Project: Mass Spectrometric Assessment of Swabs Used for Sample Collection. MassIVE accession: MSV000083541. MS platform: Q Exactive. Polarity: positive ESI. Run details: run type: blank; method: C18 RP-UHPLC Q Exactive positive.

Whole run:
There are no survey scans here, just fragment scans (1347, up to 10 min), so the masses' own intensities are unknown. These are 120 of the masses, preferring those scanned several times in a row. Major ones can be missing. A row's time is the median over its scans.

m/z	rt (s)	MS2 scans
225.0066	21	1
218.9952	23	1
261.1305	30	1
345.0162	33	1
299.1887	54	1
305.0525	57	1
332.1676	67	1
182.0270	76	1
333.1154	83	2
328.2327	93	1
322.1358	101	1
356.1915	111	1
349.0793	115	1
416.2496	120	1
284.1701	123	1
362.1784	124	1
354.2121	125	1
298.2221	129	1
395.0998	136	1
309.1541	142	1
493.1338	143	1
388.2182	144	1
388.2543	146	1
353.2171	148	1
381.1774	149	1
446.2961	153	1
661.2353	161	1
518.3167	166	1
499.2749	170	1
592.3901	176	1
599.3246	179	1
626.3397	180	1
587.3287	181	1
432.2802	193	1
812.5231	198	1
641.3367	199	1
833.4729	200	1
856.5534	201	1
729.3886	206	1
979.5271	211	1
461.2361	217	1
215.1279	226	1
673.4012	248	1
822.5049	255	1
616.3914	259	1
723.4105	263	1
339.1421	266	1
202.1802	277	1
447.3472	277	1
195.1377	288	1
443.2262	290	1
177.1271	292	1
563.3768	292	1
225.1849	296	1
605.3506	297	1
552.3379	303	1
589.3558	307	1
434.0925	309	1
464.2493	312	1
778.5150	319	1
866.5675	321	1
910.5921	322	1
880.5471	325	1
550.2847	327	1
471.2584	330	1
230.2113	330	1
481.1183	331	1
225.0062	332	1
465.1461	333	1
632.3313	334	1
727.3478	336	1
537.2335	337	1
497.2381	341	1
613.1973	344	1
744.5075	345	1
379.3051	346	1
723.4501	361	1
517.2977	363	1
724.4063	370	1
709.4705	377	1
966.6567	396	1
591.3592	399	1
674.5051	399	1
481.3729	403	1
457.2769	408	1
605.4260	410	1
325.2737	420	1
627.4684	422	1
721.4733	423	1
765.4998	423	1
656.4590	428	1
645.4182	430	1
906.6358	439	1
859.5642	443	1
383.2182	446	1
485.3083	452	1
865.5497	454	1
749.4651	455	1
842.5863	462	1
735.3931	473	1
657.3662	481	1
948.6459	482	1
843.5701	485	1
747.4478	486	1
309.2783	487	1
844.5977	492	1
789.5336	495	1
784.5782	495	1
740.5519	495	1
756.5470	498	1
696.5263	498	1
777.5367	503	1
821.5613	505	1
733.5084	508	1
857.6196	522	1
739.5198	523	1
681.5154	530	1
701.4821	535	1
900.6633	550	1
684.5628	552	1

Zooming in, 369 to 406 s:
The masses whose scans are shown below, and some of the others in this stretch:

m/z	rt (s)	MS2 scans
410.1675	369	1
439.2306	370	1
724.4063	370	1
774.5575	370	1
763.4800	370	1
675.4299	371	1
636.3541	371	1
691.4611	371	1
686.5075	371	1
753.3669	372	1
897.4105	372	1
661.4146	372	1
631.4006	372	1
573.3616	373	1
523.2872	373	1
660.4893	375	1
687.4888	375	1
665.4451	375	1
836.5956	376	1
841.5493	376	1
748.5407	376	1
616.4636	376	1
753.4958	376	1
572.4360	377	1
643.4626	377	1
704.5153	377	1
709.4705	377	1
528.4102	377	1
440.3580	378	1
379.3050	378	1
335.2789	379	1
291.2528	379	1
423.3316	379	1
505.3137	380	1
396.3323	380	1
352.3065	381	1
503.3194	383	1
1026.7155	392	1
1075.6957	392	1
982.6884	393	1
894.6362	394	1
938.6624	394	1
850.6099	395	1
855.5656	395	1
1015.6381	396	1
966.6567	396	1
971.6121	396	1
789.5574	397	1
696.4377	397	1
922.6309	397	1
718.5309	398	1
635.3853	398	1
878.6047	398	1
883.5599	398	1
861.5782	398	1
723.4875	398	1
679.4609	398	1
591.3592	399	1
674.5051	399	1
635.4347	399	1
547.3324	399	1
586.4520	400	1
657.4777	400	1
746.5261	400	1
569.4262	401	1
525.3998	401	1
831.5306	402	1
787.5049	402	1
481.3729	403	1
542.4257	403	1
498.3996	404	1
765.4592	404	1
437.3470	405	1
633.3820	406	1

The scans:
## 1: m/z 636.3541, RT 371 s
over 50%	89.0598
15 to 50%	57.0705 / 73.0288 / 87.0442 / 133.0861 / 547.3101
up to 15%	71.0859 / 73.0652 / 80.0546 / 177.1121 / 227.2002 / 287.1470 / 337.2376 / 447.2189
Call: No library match. Formula: undetermined. Small ions: 89.0598 C4H9O2+, 87.0442 C4H7O2+, 73.0652 C4H9O+, 73.0288 C3H5O2+, 71.0859 C5H11+, 57.0705 C4H9+.

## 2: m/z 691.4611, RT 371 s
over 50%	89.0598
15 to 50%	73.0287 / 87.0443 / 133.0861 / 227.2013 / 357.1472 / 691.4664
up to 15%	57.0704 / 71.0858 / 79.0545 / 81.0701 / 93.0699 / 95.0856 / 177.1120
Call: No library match. Formula: undetermined. Small ions: 95.0856 C7H11+, 93.0699 C7H9+, 89.0598 C4H9O2+, 87.0443 C4H7O2+, 81.0701 C6H9+, 79.0545 C6H7+, 73.0287 C3H5O2+, 71.0858 C5H11+, 57.0704 C4H9+.

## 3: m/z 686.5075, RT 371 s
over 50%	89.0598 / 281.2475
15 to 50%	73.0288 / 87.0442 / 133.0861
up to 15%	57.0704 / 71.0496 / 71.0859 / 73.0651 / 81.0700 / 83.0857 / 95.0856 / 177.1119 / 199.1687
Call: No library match. Formula: undetermined. Small ions: 95.0856 C7H11+, 89.0598 C4H9O2+, 87.0442 C4H7O2+, 83.0857 C6H11+, 81.0700 C6H9+, 73.0651 C4H9O+, 73.0288 C3H5O2+, 71.0859 C5H11+, 71.0496 C4H7O+, 57.0704 C4H9+.

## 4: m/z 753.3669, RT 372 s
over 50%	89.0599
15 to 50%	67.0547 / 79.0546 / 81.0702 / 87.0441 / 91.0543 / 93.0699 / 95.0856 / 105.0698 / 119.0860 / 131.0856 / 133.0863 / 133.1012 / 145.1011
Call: C36H58NaO15+; most likely C36H58O15 as [M+Na]+. No structure assigned. Another ion of the same compound would help confirm this. (p = 0.71).
Fragment ions: 67.0547: C5H7+; 79.0546: C6H7+; 81.0702: C6H9+; 87.0441: C4H7O2+; 89.0599: C4H9O2+; 91.0543: C7H7+; 93.0699: C7H9+; 95.0856: C7H11+; 105.0698: C8H9+; 119.0860: C9H11+; 131.0856: C10H11+; 145.1011: C11H13+

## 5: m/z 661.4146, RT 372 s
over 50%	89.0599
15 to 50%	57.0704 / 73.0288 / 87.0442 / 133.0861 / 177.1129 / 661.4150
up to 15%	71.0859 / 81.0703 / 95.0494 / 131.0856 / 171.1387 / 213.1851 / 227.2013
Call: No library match. Ranked ion formulas (unconfirmed): C34H61O12+, score 0.56. If right, neutral C34H60O12, [M+H]+. Under C34H61O12+: peaks explained: 227.2013 C14H27O2+, 213.1851 C13H25O2+, 171.1387 C10H19O2+, 131.0856 C10H11+, 95.0494 C6H7O+, 89.0599 C4H9O2+, 87.0442 C4H7O2+, 81.0703 C6H9+, 73.0288 C3H5O2+, 71.0859 C5H11+, 57.0704 C4H9+.

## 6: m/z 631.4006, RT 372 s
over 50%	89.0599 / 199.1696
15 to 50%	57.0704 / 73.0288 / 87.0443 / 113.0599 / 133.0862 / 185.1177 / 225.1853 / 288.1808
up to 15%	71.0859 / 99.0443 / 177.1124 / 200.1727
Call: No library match. Formula: undetermined. Small ions: 113.0599 C6H9O2+, 99.0443 C5H7O2+, 89.0599 C4H9O2+, 87.0443 C4H7O2+, 73.0288 C3H5O2+, 71.0859 C5H11+, 57.0704 C4H9+.

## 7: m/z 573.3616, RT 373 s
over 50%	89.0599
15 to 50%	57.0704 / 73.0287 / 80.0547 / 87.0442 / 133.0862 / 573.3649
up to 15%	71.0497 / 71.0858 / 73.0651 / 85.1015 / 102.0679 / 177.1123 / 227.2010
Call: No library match. Ranked ion formulas (unconfirmed): C30H53O10+, score 0.26. Small ions: 89.0599 C4H9O2+, 87.0442 C4H7O2+, 85.1015 C6H13+, 73.0651 C4H9O+, 73.0287 C3H5O2+, 71.0858 C5H11+, 71.0497 C4H7O+, 57.0704 C4H9+.

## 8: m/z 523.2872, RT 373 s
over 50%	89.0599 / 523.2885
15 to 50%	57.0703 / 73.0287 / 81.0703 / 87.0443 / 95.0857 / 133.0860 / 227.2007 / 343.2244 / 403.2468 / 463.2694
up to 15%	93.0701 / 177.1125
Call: C26H44NaO9+; most likely C26H44O9 as [M+Na]+. No structure assigned. (p = 0.97).
Fragment ions: 57.0703: C4H9+; 73.0287: C3H5O2+; 81.0703: C6H9+; 87.0443: C4H7O2+; 89.0599: C4H9O2+; 93.0701: C7H9+; 95.0857: C7H11+; 227.2007: C14H27O2+; 343.2244: C20H32NaO3+; 463.2694: C26H39O7+; 523.2885: C26H44NaO9+ precursor

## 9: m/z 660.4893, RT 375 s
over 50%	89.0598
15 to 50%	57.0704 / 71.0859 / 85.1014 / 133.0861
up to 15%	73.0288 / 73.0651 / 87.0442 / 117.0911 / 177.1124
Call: Tentatively CCCCCCCCCCOCCOCCOCCOCCOCCOCCOCCOCCOCCOCCOCCO or a related isomer (C32H66O12, [M+NH4]+). (p = 0.61). Likely class: Organooxygen compounds.
Fragment ions: 57.0704: C4H9+; 71.0859: C5H11+; 73.0288: C3H5O2+; 73.0651: C4H9O+; 85.1014: C6H13+; 87.0442: C4H7O2+; 89.0598: C4H9O2+; 117.0911: C6H13O2+

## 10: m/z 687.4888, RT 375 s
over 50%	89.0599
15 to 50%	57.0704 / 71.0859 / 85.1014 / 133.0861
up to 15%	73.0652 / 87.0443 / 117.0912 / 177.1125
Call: C34H71O13+; most likely C34H70O13 as [M+H]+. No structure assigned. (p = 0.95).
Ranked candidates for C34H70O13 [M+H]+: 48% CCCCCCCCCCOCCOCCOCCOCCOCCOCCOCCOCCOCCOCCOCCOCCO; 52% none of these
Fragment ions: 57.0704: C4H9+; 71.0859: C5H11+; 73.0652: C4H9O+; 85.1014: C6H13+; 87.0443: C4H7O2+; 89.0599: C4H9O2+; 117.0912: C6H13O2+

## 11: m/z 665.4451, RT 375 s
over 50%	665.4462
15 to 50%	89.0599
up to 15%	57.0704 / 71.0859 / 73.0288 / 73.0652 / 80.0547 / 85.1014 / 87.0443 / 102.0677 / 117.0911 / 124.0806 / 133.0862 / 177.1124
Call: Comes out with scan 9, and together they fit one molecule, C32H66O12, as [M+NH4]+ there and [M+Na]+ here. The ion is then C32H66NaO12+.
Fragment ions: 57.0704: C4H9+; 71.0859: C5H11+; 73.0288: C3H5O2+; 73.0652: C4H9O+; 85.1014: C6H13+; 87.0443: C4H7O2+; 89.0599: C4H9O2+; 117.0911: C6H13O2+; 665.4462: C32H66NaO12+ precursor

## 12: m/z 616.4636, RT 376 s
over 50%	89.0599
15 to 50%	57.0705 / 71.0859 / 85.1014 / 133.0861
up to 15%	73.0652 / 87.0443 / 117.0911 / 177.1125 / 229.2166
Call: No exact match. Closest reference: Polidocanol, CCCCCCCCCCCCOCCOCCOCCOCCOCCOCCOCCOCCOCCO ([M+NH4]+ 600.4681), shifted by +15.9949 (+O). That gives C30H62O11 ([M+NH4]+). Probably an extra oxygen (hydroxylated or oxidized form); the site is not known. The link is tentative.
Fragment ions: 57.0705: C4H9+; 71.0859: C5H11+; 73.0652: C4H9O+; 85.1014: C6H13+; 87.0443: C4H7O2+; 89.0599: C4H9O2+; 117.0911: C6H13O2+; 229.2166: C14H29O2+

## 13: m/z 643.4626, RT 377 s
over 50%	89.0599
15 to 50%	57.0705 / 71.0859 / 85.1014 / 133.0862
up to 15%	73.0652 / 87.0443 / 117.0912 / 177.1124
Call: Elutes with scan 9, and together they fit one molecule, C32H66O12, as [M+NH4]+ there and [M+H]+ here. So this ion is probably C32H67O12+.
Fragment ions: 57.0705: C4H9+; 71.0859: C5H11+; 73.0652: C4H9O+; 85.1014: C6H13+; 87.0443: C4H7O2+; 89.0599: C4H9O2+; 117.0912: C6H13O2+

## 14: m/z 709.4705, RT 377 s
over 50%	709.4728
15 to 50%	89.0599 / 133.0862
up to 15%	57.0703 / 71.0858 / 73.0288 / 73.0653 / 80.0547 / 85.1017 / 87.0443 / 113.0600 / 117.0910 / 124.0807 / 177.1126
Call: Elutes with scan 10, and together they fit one molecule, C34H70O13, as [M+H]+ there and [M+Na]+ here. Tentatively CCCCCCCCCCOCCOCCOCCOCCOCCOCCOCCOCCOCCOCCOCCOCCO or a related isomer (C34H70O13, [M+Na]+). Another ion of the same compound would help confirm this. (p = 0.52).
Fragment ions: 57.0703: C4H9+; 71.0858: C5H11+; 73.0288: C3H5O2+; 73.0653: C4H9O+; 85.1017: C6H13+; 87.0443: C4H7O2+; 89.0599: C4H9O2+; 113.0600: C6H9O2+; 117.0910: C6H13O2+; 709.4728: C34H70NaO13+ precursor

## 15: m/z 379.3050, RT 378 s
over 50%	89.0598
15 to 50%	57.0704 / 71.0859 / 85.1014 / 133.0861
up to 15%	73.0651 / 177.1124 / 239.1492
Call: Ion formula C20H43O6+; adduct and structure open. (p = 1.00).
Fragment ions: 57.0704: C4H9+; 71.0859: C5H11+; 73.0651: C4H9O+; 85.1014: C6H13+; 89.0598: C4H9O2+; 239.1492: C10H23O6+

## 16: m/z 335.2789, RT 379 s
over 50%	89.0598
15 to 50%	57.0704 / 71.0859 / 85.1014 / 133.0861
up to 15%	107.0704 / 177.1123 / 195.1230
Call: Ion formula C18H39O5+; adduct and structure open. (p = 1.00).
Fragment ions: 57.0704: C4H9+; 71.0859: C5H11+; 85.1014: C6H13+; 107.0704: C4H11O3+; 195.1230: C8H19O5+

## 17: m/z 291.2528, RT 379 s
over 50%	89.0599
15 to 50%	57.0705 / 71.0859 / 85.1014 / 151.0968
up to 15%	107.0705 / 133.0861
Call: C16H35O4+; most likely C16H34O4 as [M+H]+. No structure assigned. (p = 0.99).
Ranked candidates for C16H34O4 [M+H]+: 54% 2-[2-(2-decoxyethoxy)ethoxy]ethanol, CCCCCCCCCCOCCOCCOCCO; 4% 2-[2-(2-decan-2-yloxyethoxy)ethoxy]ethanol, CCCCCCCCC(C)OCCOCCOCCO; 42% none of these
Fragment ions: 57.0705: C4H9+; 71.0859: C5H11+; 85.1014: C6H13+; 107.0705: C4H11O3+; 151.0968: C6H15O4+

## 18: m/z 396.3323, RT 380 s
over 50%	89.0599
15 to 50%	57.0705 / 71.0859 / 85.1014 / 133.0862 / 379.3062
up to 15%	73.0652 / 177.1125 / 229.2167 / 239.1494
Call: Tentatively 2-[2-[2-[2-(2-decoxyethoxy)ethoxy]ethoxy]ethoxy]ethanol, CCCCCCCCCCOCCOCCOCCOCCOCCO or a related isomer (C20H42O6, [M+NH4]+). (p = 0.53).
Fragment ions: 57.0705: C4H9+; 71.0859: C5H11+; 73.0652: C4H9O+; 85.1014: C6H13+; 89.0599: C4H9O2+; 239.1494: C10H23O6+; 379.3062: C20H43O6+ (NH3 lost)

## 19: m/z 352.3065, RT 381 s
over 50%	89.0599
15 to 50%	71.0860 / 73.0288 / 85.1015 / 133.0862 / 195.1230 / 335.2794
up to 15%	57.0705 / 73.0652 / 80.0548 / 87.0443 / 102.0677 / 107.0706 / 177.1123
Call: C18H42NO5+; most likely C18H38O5 as [M+NH4]+. No structure assigned. (p = 0.95).
Ranked candidates for C18H38O5 [M+NH4]+: 37% 2-[2-[2-(2-decoxyethoxy)ethoxy]ethoxy]ethanol, CCCCCCCCCCOCCOCCOCCOCCO; 5% 2-[2-[2-[2-(8-methylnonoxy)ethoxy]ethoxy]ethoxy]ethanol, CC(C)CCCCCCCOCCOCCOCCOCCO; 58% none of these
Fragment ions: 57.0705: C4H9+; 71.0860: C5H11+; 73.0288: C3H5O2+; 73.0652: C4H9O+; 85.1015: C6H13+; 87.0443: C4H7O2+; 107.0706: C4H11O3+; 195.1230: C8H19O5+; 335.2794: C18H39O5+ (NH3 lost)

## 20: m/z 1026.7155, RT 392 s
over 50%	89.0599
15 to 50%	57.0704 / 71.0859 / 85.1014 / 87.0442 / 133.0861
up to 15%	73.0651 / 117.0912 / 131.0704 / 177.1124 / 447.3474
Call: Best ion formula, uncertain: C49H104NO20+. (p = 0.70).
Ranked candidates for C49H100O20 [M+NH4]+: 45% CCCCCCCCCCCOCCOCCOCCOCCOCCOCCOCCOCCOCCOCCOCCOCCOCCOCCOCCOCCOCCOCCOCCO; 55% none of these
Fragment ions: 57.0704: C4H9+; 71.0859: C5H11+; 73.0651: C4H9O+; 85.1014: C6H13+; 87.0442: C4H7O2+; 89.0599: C4H9O2+; 117.0912: C6H13O2+; 131.0704: C6H11O3+; 447.3474: C28H47O4+

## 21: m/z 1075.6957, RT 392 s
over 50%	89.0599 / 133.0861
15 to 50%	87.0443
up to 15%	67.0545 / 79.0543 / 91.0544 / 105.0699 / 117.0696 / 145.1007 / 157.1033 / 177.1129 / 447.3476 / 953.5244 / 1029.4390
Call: Best ion formula, uncertain: C51H104NaO21+. Another ion of the same compound would help confirm this. (p = 0.71).
Fragment ions: 67.0545: C5H7+; 79.0543: C6H7+; 87.0443: C4H7O2+; 89.0599: C4H9O2+; 91.0544: C7H7+; 105.0699: C8H9+; 117.0696: C9H9+; 145.1007: C11H13+; 447.3476: C28H47O4+

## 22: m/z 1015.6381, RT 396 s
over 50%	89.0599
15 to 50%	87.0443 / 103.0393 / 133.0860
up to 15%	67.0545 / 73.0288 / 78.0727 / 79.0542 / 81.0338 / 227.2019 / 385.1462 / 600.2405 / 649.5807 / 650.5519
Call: C48H96NaO20+; most likely C48H96O20 as [M+Na]+. No structure assigned. Another ion of the same compound would help confirm this. (p = 0.82).
Fragment ions: 67.0545: C5H7+; 73.0288: C3H5O2+; 79.0542: C6H7+; 81.0338: C5H5O+; 87.0443: C4H7O2+; 89.0599: C4H9O2+; 103.0393: C4H7O3+

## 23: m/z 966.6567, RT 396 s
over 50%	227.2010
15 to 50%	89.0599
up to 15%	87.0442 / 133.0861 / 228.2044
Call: C46H96NO19+; most likely C46H92O19 as [M+NH4]+. No structure assigned. (p = 0.94).
Ranked candidates for C46H92O19 [M+NH4]+: 19% CCCCCCCCCCCC(=O)OCCOCCOCCOCCOCCOCCOCCOCCOCCOCCOCCOCCOCCOCCOCCOCCOCCO (in silico); 81% none of these
Fragment ions: 87.0442: C4H7O2+; 89.0599: C4H9O2+; 227.2010: C14H27O2+

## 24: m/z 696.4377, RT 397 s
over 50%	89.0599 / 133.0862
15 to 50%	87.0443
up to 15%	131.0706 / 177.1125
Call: [M+NH4]+ of C30H62O16: HO-PEG15-OH, OCCOCCOCCOCCOCCOCCOCCOCCOCCOCCOCCOCCOCCOCCOCCO, or an isomer much like it. (p = 0.92).
Ranked candidates for C30H62O16 [M+NH4]+: 45% HO-PEG15-OH, OCCOCCOCCOCCOCCOCCOCCOCCOCCOCCOCCOCCOCCOCCOCCO; 55% none of these
Fragment ions: 87.0443: C4H7O2+; 89.0599: C4H9O2+; 131.0706: C6H11O3+

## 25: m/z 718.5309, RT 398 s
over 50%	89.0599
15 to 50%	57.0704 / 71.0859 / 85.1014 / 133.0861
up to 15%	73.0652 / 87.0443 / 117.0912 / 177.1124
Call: C35H76NO13+; most likely C35H72O13 as [M+NH4]+. No structure assigned. (p = 0.99).
Ranked candidates for C35H72O13 [M+NH4]+: 48% CCCCCCCCCCCOCCOCCOCCOCCOCCOCCOCCOCCOCCOCCOCCOCCO; 52% none of these
Fragment ions: 57.0704: C4H9+; 71.0859: C5H11+; 73.0652: C4H9O+; 85.1014: C6H13+; 87.0443: C4H7O2+; 89.0599: C4H9O2+; 117.0912: C6H13O2+

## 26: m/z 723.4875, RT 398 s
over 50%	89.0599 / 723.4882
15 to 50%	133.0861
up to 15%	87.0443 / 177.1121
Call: Appears at about the same time as scan 25, and the two masses fit one molecule, C35H72O13, as [M+NH4]+ there and [M+Na]+ here. That would make the ion C35H72NaO13+.
Fragment ions: 87.0443: C4H7O2+; 89.0599: C4H9O2+; 723.4882: C35H72NaO13+ precursor

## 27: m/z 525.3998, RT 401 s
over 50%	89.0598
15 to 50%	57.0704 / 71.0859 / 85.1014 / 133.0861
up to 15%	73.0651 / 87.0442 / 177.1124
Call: Ion formula C27H57O9+; adduct and structure open. (p = 0.99).
Fragment ions: 57.0704: C4H9+; 71.0859: C5H11+; 73.0651: C4H9O+; 85.1014: C6H13+; 87.0442: C4H7O2+; 89.0598: C4H9O2+

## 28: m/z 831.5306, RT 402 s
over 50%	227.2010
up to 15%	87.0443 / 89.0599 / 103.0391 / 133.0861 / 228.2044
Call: Best ion formula, uncertain: C40H79O17+. (p = 0.80).
Fragment ions: 87.0443: C4H7O2+; 89.0599: C4H9O2+; 103.0391: C4H7O3+; 227.2010: C14H27O2+

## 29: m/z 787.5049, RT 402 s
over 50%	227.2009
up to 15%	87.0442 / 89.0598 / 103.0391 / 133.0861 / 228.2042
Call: Tentatively CCCCCCCCCCCC(=O)OCCOCCOCCOCCOCCOCCOCCOCCOCCOCCOCCOCCOCC(=O)O or a related isomer (C38H74O16, [M+H]+). (p = 0.56).
Fragment ions: 87.0442: C4H7O2+; 89.0598: C4H9O2+; 103.0391: C4H7O3+; 227.2009: C14H27O2+

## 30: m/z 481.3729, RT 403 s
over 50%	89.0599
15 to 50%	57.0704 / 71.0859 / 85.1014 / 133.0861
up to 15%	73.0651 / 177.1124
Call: C25H53O8+; most likely C25H52O8 as [M+H]+. No structure assigned. (p = 0.97).
Fragment ions: 57.0704: C4H9+; 71.0859: C5H11+; 73.0651: C4H9O+; 85.1014: C6H13+; 89.0599: C4H9O2+

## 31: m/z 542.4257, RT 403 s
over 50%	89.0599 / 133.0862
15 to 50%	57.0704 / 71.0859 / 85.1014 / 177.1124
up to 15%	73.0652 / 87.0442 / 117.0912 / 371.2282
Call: Tentatively CCCCCCCCCCCOCCOCCOCCOCCOCCOCCOCCOCCO or a related isomer (C27H56O9, [M+NH4]+). (p = 0.60). Likely class: Organooxygen compounds.
Fragment ions: 57.0704: C4H9+; 71.0859: C5H11+; 73.0652: C4H9O+; 85.1014: C6H13+; 87.0442: C4H7O2+; 89.0599: C4H9O2+; 117.0912: C6H13O2+; 371.2282: C16H35O9+

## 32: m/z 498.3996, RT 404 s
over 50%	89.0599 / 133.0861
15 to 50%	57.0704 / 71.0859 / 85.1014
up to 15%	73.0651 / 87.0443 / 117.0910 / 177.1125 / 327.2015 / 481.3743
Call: Appears at about the same time as scan 30, and the two masses fit one molecule, C25H52O8, as [M+H]+ there and [M+NH4]+ here. Tentatively CCCCCCCCCCCOCCOCCOCCOCCOCCOCCOCCO or a related isomer (C25H52O8, [M+NH4]+). (p = 0.54).
Fragment ions: 57.0704: C4H9+; 71.0859: C5H11+; 73.0651: C4H9O+; 85.1014: C6H13+; 87.0443: C4H7O2+; 89.0599: C4H9O2+; 117.0910: C6H13O2+; 327.2015: C14H31O8+; 481.3743: C25H53O8+ (NH3 lost)

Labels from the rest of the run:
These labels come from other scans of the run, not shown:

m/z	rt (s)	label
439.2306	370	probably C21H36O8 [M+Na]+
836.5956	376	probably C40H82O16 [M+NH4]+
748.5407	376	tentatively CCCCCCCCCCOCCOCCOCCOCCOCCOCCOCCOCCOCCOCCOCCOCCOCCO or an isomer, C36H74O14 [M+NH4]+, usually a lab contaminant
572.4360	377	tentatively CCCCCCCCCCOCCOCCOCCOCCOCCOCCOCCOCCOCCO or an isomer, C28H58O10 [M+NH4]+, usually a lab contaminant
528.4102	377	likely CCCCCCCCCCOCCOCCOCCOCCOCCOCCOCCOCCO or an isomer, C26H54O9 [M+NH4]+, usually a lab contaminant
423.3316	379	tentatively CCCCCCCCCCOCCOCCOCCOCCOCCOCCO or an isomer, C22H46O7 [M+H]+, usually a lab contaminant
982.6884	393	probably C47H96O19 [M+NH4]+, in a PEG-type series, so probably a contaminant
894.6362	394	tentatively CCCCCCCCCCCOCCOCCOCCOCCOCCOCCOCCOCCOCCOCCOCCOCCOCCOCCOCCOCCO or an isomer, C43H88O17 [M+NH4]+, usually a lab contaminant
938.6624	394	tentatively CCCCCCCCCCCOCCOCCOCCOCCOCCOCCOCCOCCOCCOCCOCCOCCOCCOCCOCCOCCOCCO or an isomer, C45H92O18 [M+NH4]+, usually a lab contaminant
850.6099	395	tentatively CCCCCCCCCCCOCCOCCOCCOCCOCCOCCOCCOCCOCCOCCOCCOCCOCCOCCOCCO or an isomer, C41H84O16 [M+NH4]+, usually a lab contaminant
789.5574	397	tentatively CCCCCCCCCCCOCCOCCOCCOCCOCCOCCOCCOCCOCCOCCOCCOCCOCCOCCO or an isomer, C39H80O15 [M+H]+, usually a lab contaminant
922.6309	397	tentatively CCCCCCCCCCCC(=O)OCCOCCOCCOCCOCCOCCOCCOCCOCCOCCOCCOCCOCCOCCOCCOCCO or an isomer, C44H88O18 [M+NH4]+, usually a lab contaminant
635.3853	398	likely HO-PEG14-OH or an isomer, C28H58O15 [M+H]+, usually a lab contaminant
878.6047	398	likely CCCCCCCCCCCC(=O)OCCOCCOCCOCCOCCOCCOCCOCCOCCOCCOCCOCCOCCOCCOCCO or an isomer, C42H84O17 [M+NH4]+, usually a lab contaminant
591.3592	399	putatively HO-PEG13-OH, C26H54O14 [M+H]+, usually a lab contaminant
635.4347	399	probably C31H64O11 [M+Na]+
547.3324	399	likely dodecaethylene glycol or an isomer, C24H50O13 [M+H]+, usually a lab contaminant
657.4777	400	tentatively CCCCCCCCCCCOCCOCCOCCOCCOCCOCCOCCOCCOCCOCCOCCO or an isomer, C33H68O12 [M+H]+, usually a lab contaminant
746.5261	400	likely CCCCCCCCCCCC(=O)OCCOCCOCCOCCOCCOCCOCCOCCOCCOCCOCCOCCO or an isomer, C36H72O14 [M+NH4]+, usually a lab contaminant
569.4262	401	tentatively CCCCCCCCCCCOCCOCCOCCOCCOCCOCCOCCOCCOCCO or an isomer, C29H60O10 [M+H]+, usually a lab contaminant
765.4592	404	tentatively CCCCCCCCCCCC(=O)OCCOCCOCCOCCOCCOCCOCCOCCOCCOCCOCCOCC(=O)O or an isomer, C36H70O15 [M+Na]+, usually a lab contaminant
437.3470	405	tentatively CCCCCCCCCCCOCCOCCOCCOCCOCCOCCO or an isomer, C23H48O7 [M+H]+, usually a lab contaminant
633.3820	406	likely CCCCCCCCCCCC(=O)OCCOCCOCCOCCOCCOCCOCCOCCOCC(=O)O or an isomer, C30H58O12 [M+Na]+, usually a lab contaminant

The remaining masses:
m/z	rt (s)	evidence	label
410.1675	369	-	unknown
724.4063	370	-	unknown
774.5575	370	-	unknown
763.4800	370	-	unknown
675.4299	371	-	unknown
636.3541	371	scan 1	unknown
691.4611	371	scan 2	unknown
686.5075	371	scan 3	unknown
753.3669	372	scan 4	probably C36H58O15 [M+Na]+
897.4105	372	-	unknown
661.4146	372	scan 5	unknown
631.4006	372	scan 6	unknown
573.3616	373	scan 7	unknown
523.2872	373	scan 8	probably C26H44O9 [M+Na]+
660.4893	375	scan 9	tentatively CCCCCCCCCCOCCOCCOCCOCCOCCOCCOCCOCCOCCOCCOCCO or an isomer, C32H66O12 [M+NH4]+, usually a lab contaminant
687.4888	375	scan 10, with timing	probably [M+H]+ of the molecule that gives 709.4705 (C34H70O13), usually a lab contaminant
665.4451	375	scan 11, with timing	probably [M+Na]+ of the molecule that gives 660.4893 (tentatively CCCCCCCCCCOCCOCCOCCOCCOCCOCCOCCOCCOCCOCCOCCO or an isomer), usually a lab contaminant
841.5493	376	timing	probably [M+Na]+ of the molecule that gives 836.5956 (C40H82O16)
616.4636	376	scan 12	probably C30H62O11 [M+NH4]+, in a PEG-type series, so probably a contaminant
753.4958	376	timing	probably [M+Na]+ of the molecule that gives 748.5407 (C36H74O14), usually a lab contaminant
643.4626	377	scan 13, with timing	probably [M+H]+ of the molecule that gives 660.4893 (tentatively CCCCCCCCCCOCCOCCOCCOCCOCCOCCOCCOCCOCCOCCOCCO or an isomer), usually a lab contaminant
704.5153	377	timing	probably [M+NH4]+ of the molecule that gives 709.4705 (C34H70O13), usually a lab contaminant
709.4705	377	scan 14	tentatively CCCCCCCCCCOCCOCCOCCOCCOCCOCCOCCOCCOCCOCCOCCOCCO or an isomer, C34H70O13 [M+Na]+, usually a lab contaminant
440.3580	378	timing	probably [M+NH4]+ of the molecule that gives 423.3316 (tentatively CCCCCCCCCCOCCOCCOCCOCCOCCOCCO or an isomer), usually a lab contaminant
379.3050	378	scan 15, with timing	probably [M+H]+ of the molecule that gives 396.3323 (C20H42O6), usually a lab contaminant
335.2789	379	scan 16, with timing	probably [M+H]+ of the molecule that gives 352.3065 (C18H38O5), in a PEG-type series, so probably a contaminant
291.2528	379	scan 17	probably C16H34O4 [M+H]+, in a PEG-type series, so probably a contaminant
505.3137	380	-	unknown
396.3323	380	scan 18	tentatively 2-[2-[2-[2-(2-decoxyethoxy)ethoxy]ethoxy]ethoxy]ethanol or an isomer, C20H42O6 [M+NH4]+, usually a lab contaminant
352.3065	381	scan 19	probably C18H38O5 [M+NH4]+, in a PEG-type series, so probably a contaminant
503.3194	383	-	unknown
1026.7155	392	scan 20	tentatively C49H104NO20+, in a PEG-type series, so probably a contaminant
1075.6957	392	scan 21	tentatively C51H104NaO21+
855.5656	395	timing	probably [M+Na]+ of the molecule that gives 850.6099 (C41H84O16), usually a lab contaminant
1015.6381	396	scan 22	probably C48H96O20 [M+Na]+
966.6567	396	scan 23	probably C46H92O19 [M+NH4]+
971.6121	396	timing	probably [M+Na]+ of the molecule that gives 966.6567 (C46H92O19)
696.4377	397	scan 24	HO-PEG15-OH or an isomer, C30H62O16 [M+NH4]+, usually a lab contaminant
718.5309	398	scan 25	probably C35H72O13 [M+NH4]+, in a PEG-type series, so probably a contaminant
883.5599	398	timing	probably [M+Na]+ of the molecule that gives 878.6047 (C42H84O17), usually a lab contaminant
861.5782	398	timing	probably [M+H]+ of the molecule that gives 878.6047 (C42H84O17), usually a lab contaminant
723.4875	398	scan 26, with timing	probably [M+Na]+ of the molecule that gives 718.5309 (C35H72O13), in a PEG-type series, so probably a contaminant
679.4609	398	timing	probably [M+Na]+ of the molecule that gives 657.4777 (C33H68O12), usually a lab contaminant
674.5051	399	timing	probably [M+NH4]+ of the molecule that gives 657.4777 (C33H68O12), usually a lab contaminant
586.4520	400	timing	probably [M+NH4]+ of the molecule that gives 569.4262 (tentatively CCCCCCCCCCCOCCOCCOCCOCCOCCOCCOCCOCCOCCO or an isomer), usually a lab contaminant
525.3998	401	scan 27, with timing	probably [M+H]+ of the molecule that gives 542.4257 (tentatively CCCCCCCCCCCOCCOCCOCCOCCOCCOCCOCCOCCO or an isomer), usually a lab contaminant
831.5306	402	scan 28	tentatively C40H79O17+
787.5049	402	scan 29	tentatively CCCCCCCCCCCC(=O)OCCOCCOCCOCCOCCOCCOCCOCCOCCOCCOCCOCCOCC(=O)O or an isomer, C38H74O16 [M+H]+, usually a lab contaminant
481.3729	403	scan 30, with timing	probably [M+H]+ of the molecule that gives 498.3996 (tentatively CCCCCCCCCCCOCCOCCOCCOCCOCCOCCOCCO or an isomer), usually a lab contaminant
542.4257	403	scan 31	tentatively CCCCCCCCCCCOCCOCCOCCOCCOCCOCCOCCOCCO or an isomer, C27H56O9 [M+NH4]+, usually a lab contaminant
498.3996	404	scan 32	tentatively CCCCCCCCCCCOCCOCCOCCOCCOCCOCCOCCO or an isomer, C25H52O8 [M+NH4]+, usually a lab contaminant

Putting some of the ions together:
- At 375 s, 3 masses probably come from one molecule, tentatively CCCCCCCCCCOCCOCCOCCOCCOCCOCCOCCOCCOCCOCCOCCO or an isomer (C32H66O12), usually a lab contaminant: 660.4893 [M+NH4]+, 643.4626 [M+H]+ and 665.4451 [M+Na]+.
- At 376 s, 2 masses probably come from one molecule, C40H82O16: 836.5956 [M+NH4]+ and 841.5493 [M+Na]+.
- At 376 s, 2 masses probably come from one molecule, tentatively CCCCCCCCCCOCCOCCOCCOCCOCCOCCOCCOCCOCCOCCOCCOCCOCCO or an isomer (C36H74O14), usually a lab contaminant: 748.5407 [M+NH4]+ and 753.4958 [M+Na]+.
- At 377 s, 3 masses probably come from one molecule, tentatively CCCCCCCCCCOCCOCCOCCOCCOCCOCCOCCOCCOCCOCCOCCOCCO or an isomer (C34H70O13), usually a lab contaminant: 709.4705 [M+Na]+, 687.4888 [M+H]+ and 704.5153 [M+NH4]+.
- At 379 s, 2 masses probably come from one molecule, tentatively CCCCCCCCCCOCCOCCOCCOCCOCCOCCO or an isomer (C22H46O7), usually a lab contaminant: 423.3316 [M+H]+ and 440.3580 [M+NH4]+.
- At 380 s, 2 masses probably come from one molecule, tentatively 2-[2-[2-[2-(2-decoxyethoxy)ethoxy]ethoxy]ethoxy]ethanol or an isomer (C20H42O6), usually a lab contaminant: 396.3323 [M+NH4]+ and 379.3050 [M+H]+.
- At 381 s, 2 masses probably come from one molecule, C18H38O5, in a PEG-type series, so probably a contaminant: 352.3065 [M+NH4]+ and 335.2789 [M+H]+.
- At 395 s, 2 masses probably come from one molecule, tentatively CCCCCCCCCCCOCCOCCOCCOCCOCCOCCOCCOCCOCCOCCOCCOCCOCCOCCOCCO or an isomer (C41H84O16), usually a lab contaminant: 850.6099 [M+NH4]+ and 855.5656 [M+Na]+.
- At 396 s, 2 masses probably come from one molecule, C46H92O19: 966.6567 [M+NH4]+ and 971.6121 [M+Na]+.
- At 398 s, 2 masses probably come from one molecule, C35H72O13, in a PEG-type series, so probably a contaminant: 718.5309 [M+NH4]+ and 723.4875 [M+Na]+.
- At 398 s, 3 masses probably come from one molecule, likely CCCCCCCCCCCC(=O)OCCOCCOCCOCCOCCOCCOCCOCCOCCOCCOCCOCCOCCOCCOCCO or an isomer (C42H84O17), usually a lab contaminant: 878.6047 [M+NH4]+, 861.5782 [M+H]+ and 883.5599 [M+Na]+.
- At 400 s, 3 masses probably come from one molecule, tentatively CCCCCCCCCCCOCCOCCOCCOCCOCCOCCOCCOCCOCCOCCOCCO or an isomer (C33H68O12), usually a lab contaminant: 657.4777 [M+H]+, 679.4609 [M+Na]+ and 674.5051 [M+NH4]+.
- At 401 s, 2 masses probably come from one molecule, tentatively CCCCCCCCCCCOCCOCCOCCOCCOCCOCCOCCOCCOCCO or an isomer (C29H60O10), usually a lab contaminant: 569.4262 [M+H]+ and 586.4520 [M+NH4]+.
- At 403 s, 2 masses probably come from one molecule, tentatively CCCCCCCCCCCOCCOCCOCCOCCOCCOCCOCCOCCO or an isomer (C27H56O9), usually a lab contaminant: 542.4257 [M+NH4]+ and 525.3998 [M+H]+.
- At 404 s, 2 masses probably come from one molecule, tentatively CCCCCCCCCCCOCCOCCOCCOCCOCCOCCOCCO or an isomer (C25H52O8), usually a lab contaminant: 498.3996 [M+NH4]+ and 481.3729 [M+H]+.